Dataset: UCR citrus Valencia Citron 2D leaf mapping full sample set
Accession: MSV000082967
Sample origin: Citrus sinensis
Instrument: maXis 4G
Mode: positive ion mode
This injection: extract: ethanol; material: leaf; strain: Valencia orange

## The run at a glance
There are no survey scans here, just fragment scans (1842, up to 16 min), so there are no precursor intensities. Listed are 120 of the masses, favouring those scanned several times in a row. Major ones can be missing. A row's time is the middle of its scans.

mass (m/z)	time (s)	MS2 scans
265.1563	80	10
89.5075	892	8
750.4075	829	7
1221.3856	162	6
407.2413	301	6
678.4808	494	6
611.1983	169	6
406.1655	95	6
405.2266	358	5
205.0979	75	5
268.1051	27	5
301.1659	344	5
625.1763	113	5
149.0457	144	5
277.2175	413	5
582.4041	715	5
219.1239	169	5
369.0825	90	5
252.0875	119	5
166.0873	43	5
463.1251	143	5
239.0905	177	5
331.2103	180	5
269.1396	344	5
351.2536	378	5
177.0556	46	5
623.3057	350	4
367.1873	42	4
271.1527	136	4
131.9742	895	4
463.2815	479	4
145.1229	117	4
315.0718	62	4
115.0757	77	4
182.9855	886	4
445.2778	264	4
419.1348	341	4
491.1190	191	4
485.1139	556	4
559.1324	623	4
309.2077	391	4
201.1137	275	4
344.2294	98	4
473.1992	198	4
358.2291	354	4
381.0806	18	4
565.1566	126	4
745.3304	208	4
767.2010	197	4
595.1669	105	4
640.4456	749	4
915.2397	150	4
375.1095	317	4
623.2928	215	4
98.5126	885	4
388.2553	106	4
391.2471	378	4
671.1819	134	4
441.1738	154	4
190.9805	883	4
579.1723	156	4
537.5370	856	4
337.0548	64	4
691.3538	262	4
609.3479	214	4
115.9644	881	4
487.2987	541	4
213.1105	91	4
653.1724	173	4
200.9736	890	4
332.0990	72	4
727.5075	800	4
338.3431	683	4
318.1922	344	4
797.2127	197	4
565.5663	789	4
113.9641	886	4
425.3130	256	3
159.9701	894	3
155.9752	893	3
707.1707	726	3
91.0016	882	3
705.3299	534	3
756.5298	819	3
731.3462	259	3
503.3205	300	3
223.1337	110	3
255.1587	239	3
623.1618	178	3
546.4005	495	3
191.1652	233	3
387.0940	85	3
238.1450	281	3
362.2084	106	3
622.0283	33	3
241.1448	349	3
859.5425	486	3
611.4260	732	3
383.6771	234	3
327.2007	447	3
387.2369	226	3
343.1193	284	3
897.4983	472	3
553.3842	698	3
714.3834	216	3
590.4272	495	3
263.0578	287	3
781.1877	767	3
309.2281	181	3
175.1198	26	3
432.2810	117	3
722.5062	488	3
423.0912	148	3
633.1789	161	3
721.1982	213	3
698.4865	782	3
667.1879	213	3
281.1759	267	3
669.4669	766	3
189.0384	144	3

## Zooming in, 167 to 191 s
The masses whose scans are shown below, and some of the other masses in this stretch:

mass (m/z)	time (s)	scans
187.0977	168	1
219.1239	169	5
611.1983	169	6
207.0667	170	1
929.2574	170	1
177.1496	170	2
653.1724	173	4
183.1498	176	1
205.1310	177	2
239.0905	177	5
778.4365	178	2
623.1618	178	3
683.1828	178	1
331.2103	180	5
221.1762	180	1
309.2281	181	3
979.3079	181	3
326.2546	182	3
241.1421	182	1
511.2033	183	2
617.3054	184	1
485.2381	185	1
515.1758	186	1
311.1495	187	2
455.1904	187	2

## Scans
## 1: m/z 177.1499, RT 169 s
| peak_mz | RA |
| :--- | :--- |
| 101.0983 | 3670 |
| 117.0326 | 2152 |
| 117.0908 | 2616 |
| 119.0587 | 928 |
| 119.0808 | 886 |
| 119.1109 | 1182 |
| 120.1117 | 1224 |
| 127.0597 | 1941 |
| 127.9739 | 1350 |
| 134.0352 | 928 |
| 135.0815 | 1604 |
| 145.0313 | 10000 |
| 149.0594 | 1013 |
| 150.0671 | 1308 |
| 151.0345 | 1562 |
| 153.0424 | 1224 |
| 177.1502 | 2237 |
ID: Not annotated.

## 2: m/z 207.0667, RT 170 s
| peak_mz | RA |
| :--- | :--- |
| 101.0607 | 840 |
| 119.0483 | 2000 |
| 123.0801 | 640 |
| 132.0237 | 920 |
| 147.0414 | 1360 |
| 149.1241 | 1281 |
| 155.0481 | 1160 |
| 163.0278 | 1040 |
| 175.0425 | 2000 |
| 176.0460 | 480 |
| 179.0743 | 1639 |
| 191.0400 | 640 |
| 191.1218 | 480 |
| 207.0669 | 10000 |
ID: Composition C11H11O4+; not identified further.

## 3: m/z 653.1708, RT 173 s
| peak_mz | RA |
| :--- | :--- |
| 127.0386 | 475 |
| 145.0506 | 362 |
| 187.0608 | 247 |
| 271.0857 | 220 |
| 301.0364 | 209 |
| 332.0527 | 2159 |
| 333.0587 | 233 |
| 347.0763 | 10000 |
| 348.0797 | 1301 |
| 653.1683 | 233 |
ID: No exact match. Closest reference: Spinacetin 3-gentiobioside, COc1cc(-c2oc3cc(O)c(OC)c(O)c3c(=O)c2OC2OC(COC3OC(CO)C(O)C(O)C3O)C(O)C(O)C2O)ccc1O ([M+H]+ 671.1818), shifted by -18.0106 (-H2O). (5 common, 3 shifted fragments) Ion formula C29H33O17+. Most simply water lost: an anhydro form, or an in-source dehydration ion of the same compound, position undetermined. Treat the relationship as a lead only.
Fragment ions:
653.1683 = precursor
347.0763 = C17H15O8+
332.0527 = C16H12O8+•
145.0506 = C6H9O4+
127.0386 = C6H7O3+

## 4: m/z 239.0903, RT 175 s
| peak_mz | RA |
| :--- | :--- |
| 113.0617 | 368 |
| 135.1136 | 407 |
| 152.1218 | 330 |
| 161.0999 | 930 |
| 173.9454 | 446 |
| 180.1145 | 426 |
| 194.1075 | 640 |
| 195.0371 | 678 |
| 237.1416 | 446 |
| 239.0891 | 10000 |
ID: Best ion formula, uncertain: C10H16NaO5+. This ion alone may not settle the call.

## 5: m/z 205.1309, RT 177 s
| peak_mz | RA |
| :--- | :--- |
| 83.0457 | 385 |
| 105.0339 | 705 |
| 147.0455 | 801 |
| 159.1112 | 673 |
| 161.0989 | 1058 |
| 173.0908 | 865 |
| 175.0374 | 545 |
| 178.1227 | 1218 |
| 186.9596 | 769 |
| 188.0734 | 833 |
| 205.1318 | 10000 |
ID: Composition C10H18N2NaO+; not identified further. This scan alone may not settle the call.

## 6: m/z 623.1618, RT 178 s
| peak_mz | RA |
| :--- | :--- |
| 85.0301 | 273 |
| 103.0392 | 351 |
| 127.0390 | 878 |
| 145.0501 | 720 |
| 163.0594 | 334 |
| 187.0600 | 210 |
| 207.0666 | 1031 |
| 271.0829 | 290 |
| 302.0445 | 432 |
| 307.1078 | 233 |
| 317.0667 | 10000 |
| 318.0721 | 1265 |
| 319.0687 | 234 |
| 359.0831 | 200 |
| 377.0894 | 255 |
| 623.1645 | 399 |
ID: [M+H]+ of C28H30O16; a weak lead is COc1cc(-c2oc3cc(O)cc(O)c3c(=O)c2OC2OC(COC(=O)CC(C)(O)CC(=O)O)C(O)C(O)C2O)ccc1O or something close to it.
Fragment ions:
623.1645 = precursor
317.0667 = C16H13O7+
207.0666 = C11H11O4+
145.0501 = C6H9O4+
127.0390 = C6H7O3+

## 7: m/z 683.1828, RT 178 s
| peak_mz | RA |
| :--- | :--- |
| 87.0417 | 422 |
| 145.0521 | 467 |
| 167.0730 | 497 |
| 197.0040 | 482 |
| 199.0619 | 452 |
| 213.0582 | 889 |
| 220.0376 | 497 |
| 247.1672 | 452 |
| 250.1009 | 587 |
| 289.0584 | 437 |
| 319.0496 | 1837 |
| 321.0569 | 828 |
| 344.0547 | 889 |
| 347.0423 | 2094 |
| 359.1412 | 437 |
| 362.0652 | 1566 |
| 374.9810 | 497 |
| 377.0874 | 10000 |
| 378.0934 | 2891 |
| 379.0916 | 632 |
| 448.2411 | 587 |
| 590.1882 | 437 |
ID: Ion C30H35O18+, likely [M+H]+ of C30H34O18; structure open.
Fragment ions:
377.0874 = C18H17O9+
362.0652 = C17H14O9+•
347.0423 = C16H11O9+
289.0584 = C11H13O9+
199.0619 = C9H11O5+

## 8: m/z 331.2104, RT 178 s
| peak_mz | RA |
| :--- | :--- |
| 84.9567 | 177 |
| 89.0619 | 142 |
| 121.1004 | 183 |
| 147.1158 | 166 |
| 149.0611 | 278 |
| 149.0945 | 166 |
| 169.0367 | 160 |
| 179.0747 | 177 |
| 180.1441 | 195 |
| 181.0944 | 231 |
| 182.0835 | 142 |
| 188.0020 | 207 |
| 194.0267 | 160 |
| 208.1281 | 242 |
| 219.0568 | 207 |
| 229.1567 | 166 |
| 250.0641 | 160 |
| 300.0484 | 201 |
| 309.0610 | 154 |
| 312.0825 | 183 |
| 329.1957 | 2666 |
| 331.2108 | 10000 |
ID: Composition C15H32NaO6+; not identified further. This ion alone may not settle the call.

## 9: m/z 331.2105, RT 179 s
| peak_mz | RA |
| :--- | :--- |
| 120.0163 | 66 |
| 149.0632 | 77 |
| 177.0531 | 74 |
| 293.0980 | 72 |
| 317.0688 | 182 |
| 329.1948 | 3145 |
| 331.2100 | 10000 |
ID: Composition C15H32NaO6+; not identified further. This ion alone may not settle the call.

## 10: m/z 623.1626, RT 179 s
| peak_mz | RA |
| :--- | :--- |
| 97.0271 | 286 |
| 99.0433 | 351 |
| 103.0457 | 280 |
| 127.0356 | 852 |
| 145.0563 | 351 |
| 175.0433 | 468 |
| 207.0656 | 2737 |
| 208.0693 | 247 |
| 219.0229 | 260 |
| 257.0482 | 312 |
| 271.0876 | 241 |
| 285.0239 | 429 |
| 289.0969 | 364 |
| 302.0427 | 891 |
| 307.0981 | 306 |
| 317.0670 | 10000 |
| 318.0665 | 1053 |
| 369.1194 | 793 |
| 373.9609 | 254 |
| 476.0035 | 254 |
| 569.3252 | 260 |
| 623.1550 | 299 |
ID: [M+H]+ of C28H30O16; a weak lead is COc1cc(-c2oc3cc(O)cc(O)c3c(=O)c2OC2OC(COC(=O)CC(C)(O)CC(=O)O)C(O)C(O)C2O)ccc1O or something close to it.
Fragment ions:
369.1194 = C17H21O9+
317.0670 = C16H13O7+
285.0239 = C11H9O9+
207.0656 = C11H11O4+

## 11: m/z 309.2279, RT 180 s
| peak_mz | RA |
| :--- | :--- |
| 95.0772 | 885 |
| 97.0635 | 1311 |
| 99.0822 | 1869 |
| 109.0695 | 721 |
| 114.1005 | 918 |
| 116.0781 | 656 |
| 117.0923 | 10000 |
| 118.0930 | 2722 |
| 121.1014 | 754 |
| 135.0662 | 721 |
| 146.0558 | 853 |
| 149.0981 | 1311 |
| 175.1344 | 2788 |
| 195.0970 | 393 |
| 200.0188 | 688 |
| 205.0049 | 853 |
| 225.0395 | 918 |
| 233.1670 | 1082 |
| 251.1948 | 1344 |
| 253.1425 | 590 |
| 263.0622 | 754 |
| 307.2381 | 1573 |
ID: Tentatively PPG (5), CC(O)COC(C)COC(C)COC(C)COC(C)CO (C15H32O6, [M+H]+).
Fragment ions:
175.1344 = C9H19O3+
135.0662 = C5H11O4+
121.1014 = C9H13+
117.0923 = C6H13O2+
Possible structures for C15H32O6 [M+H]+ (probability):
PPG (5), CC(O)COC(C)COC(C)COC(C)COC(C)CO 52%
none of these 48%

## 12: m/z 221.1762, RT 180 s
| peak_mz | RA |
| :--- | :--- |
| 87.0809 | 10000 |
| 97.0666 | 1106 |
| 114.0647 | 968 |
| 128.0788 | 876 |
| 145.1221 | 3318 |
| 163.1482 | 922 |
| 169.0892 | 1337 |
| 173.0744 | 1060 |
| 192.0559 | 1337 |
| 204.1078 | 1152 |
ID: Candidate ion formulas, none certain: C11H25O4+ 0.22.

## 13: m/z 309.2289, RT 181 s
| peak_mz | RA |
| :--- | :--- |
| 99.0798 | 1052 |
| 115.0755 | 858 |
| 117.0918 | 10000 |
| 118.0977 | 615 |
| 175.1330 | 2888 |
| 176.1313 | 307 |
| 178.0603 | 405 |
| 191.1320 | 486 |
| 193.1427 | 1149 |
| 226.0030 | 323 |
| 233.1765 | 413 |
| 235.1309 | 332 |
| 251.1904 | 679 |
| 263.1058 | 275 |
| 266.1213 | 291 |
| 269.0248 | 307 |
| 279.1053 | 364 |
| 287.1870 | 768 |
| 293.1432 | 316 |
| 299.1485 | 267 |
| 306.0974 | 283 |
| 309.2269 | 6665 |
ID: Ion C15H33O6+, likely [M+H]+ of C15H32O6; structure open. This scan alone may not settle the call.
Fragment ions:
309.2269 = precursor
233.1765 = C12H25O4+ (loss of C3H8O2)
175.1330 = C9H19O3+
117.0918 = C6H13O2+
115.0755 = C6H11O2+
99.0798 = C6H11O+
Possible structures for C15H32O6 [M+H]+ (probability):
PPG (5), CC(O)COC(C)COC(C)COC(C)COC(C)CO 16%
CC(O)COC(C)COCC(C)OCC(C)OCC(C)O 4%
none of these 80%

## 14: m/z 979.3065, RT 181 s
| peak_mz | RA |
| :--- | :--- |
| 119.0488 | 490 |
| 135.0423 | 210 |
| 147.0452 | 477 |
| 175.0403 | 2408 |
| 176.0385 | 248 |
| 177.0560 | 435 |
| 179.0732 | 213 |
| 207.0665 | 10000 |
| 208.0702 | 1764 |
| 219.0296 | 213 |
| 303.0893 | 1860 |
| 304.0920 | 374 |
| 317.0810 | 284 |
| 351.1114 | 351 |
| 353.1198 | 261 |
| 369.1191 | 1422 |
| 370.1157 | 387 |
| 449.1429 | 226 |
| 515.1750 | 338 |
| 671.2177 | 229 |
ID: Ion C45H55O24+, likely [M+H]+ of C45H54O24; structure open.
Fragment ions:
369.1191 = C17H21O9+
303.0893 = C16H15O6+
207.0665 = C11H11O4+
177.0560 = C10H9O3+
175.0403 = C10H7O3+
147.0452 = C9H7O2+
119.0488 = C8H7O+

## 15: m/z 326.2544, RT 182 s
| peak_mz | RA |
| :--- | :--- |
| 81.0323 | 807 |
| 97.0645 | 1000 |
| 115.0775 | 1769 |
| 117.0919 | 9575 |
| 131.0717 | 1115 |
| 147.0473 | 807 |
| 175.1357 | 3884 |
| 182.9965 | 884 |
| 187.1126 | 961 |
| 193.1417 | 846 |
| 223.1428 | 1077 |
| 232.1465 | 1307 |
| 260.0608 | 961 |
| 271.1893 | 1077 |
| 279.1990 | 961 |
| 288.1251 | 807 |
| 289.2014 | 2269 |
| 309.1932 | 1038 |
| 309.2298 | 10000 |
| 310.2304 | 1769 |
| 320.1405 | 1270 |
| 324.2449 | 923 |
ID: Appears at about the same time as scan 11, and the two masses fit one molecule, C15H32O6, as [M+H]+ there and [M+NH4]+ here. So this ion is probably C15H36NO6+.
Fragment ions:
309.2298 = C15H33O6+ (loss of NH3)
175.1357 = C12H17N+•
131.0717 = C6H11O3+
117.0919 = C6H13O2+
97.0645 = C6H9O+

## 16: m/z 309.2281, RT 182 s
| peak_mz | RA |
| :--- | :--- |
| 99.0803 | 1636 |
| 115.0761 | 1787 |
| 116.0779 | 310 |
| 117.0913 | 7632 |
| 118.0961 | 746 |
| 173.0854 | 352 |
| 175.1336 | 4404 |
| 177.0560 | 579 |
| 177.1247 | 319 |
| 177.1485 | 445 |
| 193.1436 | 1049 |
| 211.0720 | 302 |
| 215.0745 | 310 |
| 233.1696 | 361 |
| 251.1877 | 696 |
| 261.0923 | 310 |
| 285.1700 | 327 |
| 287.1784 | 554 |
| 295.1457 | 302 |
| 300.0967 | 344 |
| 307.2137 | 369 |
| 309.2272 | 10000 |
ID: Ion C15H33O6+, likely [M+H]+ of C15H32O6; structure open. Likely class: Organooxygen compounds.
Fragment ions:
309.2272 = precursor
251.1877 = C12H27O5+ (loss of C3H6O)
193.1436 = C9H21O4+
177.1485 = C9H21O3+
175.1336 = C9H19O3+
117.0913 = C6H13O2+
115.0761 = C6H11O2+
99.0803 = C6H11O+
Possible structures for C15H32O6 [M+H]+ (probability):
PPG (5), CC(O)COC(C)COC(C)COC(C)COC(C)CO 19%
OCCCOCCCOCCCOCCCOCCCO 10%
CC(O)COCC(C)OC(C)COCC(C)OC(C)CO 8%
CC(O)COC(C)COCC(C)OCC(C)OCC(C)O 5%
CC(O)COCC(C)OCC(C)OCC(C)OCC(C)O (in silico) 3%
none of these 55%

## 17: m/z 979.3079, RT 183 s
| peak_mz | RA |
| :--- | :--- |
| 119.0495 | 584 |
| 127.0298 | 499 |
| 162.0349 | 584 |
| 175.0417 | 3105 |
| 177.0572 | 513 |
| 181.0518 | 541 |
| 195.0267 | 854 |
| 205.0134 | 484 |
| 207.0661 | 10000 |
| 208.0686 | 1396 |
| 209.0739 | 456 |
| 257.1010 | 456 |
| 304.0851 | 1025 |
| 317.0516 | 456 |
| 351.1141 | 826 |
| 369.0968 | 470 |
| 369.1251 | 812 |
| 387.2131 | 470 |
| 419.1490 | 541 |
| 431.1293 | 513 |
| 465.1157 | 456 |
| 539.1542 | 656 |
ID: Ion C45H55O24+, likely [M+H]+ of C45H54O24; structure open.
Fragment ions:
539.1542 = C28H27O11+
465.1157 = C32H17O4+
431.1293 = C29H19O4+
419.1490 = C25H23O6+
387.2131 = C30H27+
369.0968 = C20H17O7+
351.1141 = C10H23O13+
317.0516 = C12H13O10+
207.0661 = C11H11O4+
119.0495 = C8H7O+

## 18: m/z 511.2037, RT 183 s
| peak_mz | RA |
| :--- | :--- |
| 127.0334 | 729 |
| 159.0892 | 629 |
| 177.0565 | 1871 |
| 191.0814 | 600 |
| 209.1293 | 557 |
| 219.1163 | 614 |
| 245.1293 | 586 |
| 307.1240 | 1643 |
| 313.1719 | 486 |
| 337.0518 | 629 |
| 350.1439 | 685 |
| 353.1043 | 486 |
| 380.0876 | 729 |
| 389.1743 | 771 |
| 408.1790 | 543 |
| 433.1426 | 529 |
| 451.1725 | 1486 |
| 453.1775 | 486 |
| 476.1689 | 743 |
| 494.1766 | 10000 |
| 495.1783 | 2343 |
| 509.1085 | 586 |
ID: Mass differences fit NH3 to 494.1766. Candidate ion formulas, none certain: C23H35N4O5S2+ 0.19.

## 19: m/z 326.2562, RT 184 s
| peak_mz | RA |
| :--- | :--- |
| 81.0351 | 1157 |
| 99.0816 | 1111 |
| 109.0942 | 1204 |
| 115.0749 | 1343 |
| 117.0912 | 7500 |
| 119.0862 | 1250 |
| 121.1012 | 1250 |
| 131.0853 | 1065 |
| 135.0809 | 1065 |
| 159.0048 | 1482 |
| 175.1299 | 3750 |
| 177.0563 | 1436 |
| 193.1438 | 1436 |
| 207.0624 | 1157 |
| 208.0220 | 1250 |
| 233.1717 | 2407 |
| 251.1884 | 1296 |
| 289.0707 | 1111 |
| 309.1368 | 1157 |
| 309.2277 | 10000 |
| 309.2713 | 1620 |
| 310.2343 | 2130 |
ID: Appears at about the same time as scan 11, and together they fit one molecule, C15H32O6, as [M+H]+ there and [M+NH4]+ here. That would make the ion C15H36NO6+.
Fragment ions:
309.2277 = C15H33O6+ (loss of NH3)
193.1438 = C9H21O4+
135.0809 = C9H11O+
131.0853 = C10H11+
121.1012 = C9H13+
119.0862 = C9H11+
117.0912 = C6H13O2+
115.0749 = C6H11O2+
99.0816 = C6H11O+
Possible structures for C15H32O6 [M+NH4]+ (probability):
OCCCOCCCOCCCOCCCOCCCO 22%
PPG (5), CC(O)COC(C)COC(C)COC(C)COC(C)CO 6%
none of these 72%

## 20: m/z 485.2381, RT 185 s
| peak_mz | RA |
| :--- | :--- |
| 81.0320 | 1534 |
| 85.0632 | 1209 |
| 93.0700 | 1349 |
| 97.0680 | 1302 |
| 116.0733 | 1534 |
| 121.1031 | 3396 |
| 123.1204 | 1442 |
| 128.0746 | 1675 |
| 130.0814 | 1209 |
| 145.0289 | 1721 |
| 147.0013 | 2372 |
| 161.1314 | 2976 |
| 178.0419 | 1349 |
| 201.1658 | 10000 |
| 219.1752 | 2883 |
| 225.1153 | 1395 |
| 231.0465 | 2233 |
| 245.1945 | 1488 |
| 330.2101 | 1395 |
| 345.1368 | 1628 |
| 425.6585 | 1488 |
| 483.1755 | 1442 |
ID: Best ion formula, uncertain: C24H37O10+. Some main peaks are unassigned, so the spectrum may be mixed.

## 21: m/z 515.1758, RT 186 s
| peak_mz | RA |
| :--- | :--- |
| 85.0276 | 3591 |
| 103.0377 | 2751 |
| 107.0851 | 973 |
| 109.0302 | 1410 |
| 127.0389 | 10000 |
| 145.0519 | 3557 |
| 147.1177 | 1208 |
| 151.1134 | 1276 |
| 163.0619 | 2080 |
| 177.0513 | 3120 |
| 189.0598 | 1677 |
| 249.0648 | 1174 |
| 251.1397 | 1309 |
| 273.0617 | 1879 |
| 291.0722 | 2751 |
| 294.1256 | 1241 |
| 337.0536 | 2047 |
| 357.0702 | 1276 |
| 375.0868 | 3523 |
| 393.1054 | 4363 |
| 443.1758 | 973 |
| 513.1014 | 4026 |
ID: Best ion formula, uncertain: C23H31O13+.
Fragment ions:
393.1054 = C15H21O12+
357.0702 = C11H17O13+
291.0722 = C11H15O9+
273.0617 = C11H13O8+
163.0619 = C6H11O5+
151.1134 = C10H15O+
147.1177 = C11H15+
127.0389 = C6H7O3+
107.0851 = C8H11+
85.0276 = C4H5O2+

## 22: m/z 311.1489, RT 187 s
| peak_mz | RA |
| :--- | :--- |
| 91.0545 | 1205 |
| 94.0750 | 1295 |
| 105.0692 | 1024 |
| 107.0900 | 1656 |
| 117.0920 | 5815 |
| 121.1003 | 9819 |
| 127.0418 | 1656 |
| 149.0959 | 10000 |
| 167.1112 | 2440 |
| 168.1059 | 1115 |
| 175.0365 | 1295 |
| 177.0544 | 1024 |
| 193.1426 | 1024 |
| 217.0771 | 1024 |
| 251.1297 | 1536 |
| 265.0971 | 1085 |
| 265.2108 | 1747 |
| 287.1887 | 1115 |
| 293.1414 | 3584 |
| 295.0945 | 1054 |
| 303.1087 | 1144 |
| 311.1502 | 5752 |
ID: Ion C16H23O6+, likely [M+H]+ of C16H22O6; structure open.

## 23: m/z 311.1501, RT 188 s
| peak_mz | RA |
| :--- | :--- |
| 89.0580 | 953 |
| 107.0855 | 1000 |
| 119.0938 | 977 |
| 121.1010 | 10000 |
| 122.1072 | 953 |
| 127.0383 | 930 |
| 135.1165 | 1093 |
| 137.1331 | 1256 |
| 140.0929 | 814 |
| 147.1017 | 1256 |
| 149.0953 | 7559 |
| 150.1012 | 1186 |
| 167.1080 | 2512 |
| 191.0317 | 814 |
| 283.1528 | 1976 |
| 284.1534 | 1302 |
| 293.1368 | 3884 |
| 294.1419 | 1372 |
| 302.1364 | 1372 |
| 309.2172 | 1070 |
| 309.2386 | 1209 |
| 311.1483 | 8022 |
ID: Ion C16H23O6+, likely [M+H]+ of C16H22O6; structure open.

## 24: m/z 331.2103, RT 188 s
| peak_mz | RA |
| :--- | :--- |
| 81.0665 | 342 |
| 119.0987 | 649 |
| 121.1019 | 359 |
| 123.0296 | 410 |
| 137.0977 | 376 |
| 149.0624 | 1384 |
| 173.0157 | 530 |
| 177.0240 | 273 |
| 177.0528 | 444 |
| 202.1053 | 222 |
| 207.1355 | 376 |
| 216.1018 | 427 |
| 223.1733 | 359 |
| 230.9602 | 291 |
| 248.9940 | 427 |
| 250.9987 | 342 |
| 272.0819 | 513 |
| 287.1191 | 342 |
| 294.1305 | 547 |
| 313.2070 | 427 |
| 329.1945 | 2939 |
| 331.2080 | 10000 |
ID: Comes out with scan 11, and together they fit one molecule, C15H32O6, as [M+H]+ there and [M+Na]+ here. So this ion is probably C15H32NaO6+.

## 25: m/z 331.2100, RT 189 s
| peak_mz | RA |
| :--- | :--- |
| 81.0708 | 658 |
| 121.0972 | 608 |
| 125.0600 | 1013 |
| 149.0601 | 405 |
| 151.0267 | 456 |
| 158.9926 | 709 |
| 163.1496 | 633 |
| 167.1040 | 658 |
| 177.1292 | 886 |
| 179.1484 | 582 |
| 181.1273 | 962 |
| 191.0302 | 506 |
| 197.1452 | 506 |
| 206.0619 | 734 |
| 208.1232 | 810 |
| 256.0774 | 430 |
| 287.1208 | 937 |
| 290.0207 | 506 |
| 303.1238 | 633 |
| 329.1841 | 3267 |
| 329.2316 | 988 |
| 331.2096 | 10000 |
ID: Comes out with scan 11, and together they fit one molecule, C15H32O6, as [M+H]+ there and [M+Na]+ here. So this ion is probably C15H32NaO6+.

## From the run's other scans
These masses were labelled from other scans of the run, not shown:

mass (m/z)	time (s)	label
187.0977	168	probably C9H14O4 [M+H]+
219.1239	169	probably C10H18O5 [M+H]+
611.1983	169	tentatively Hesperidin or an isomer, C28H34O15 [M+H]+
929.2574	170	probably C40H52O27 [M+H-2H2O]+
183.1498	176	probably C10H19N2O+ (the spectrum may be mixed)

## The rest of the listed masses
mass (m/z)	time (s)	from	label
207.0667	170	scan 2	probably C11H11O4+
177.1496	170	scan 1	not assigned
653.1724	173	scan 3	C29H33O17+
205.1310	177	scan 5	probably C10H18N2NaO+
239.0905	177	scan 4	tentatively C10H16NaO5+
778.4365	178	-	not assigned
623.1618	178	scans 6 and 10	tentatively COc1cc(-c2oc3cc(O)cc(O)c3c(=O)c2OC2OC(COC(=O)CC(C)(O)CC(=O)O)C(O)C(O)C2O)ccc1O or an isomer, C28H30O16 [M+H]+
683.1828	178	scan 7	probably C30H34O18 [M+H]+
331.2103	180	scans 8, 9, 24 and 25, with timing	probably [M+Na]+ of the molecule that gives 309.2281 (tentatively PPG (5)), usually a lab contaminant
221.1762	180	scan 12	not assigned
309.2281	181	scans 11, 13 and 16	tentatively PPG (5), C15H32O6 [M+H]+, usually a lab contaminant
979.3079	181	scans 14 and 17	probably C45H54O24 [M+H]+
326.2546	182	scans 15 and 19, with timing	probably [M+NH4]+ of the molecule that gives 309.2281 (tentatively PPG (5)), usually a lab contaminant
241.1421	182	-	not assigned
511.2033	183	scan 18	not assigned
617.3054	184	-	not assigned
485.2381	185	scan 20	tentatively C24H37O10+ (the spectrum may be mixed)
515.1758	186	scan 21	tentatively C23H31O13+
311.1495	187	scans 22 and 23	probably C16H22O6 [M+H]+
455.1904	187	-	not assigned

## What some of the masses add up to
- At 181 s, 3 masses probably come from one molecule, tentatively PPG (5) (C15H32O6), usually a lab contaminant: 309.2281 [M+H]+, 331.2103 [M+Na]+ and 326.2546 [M+NH4]+.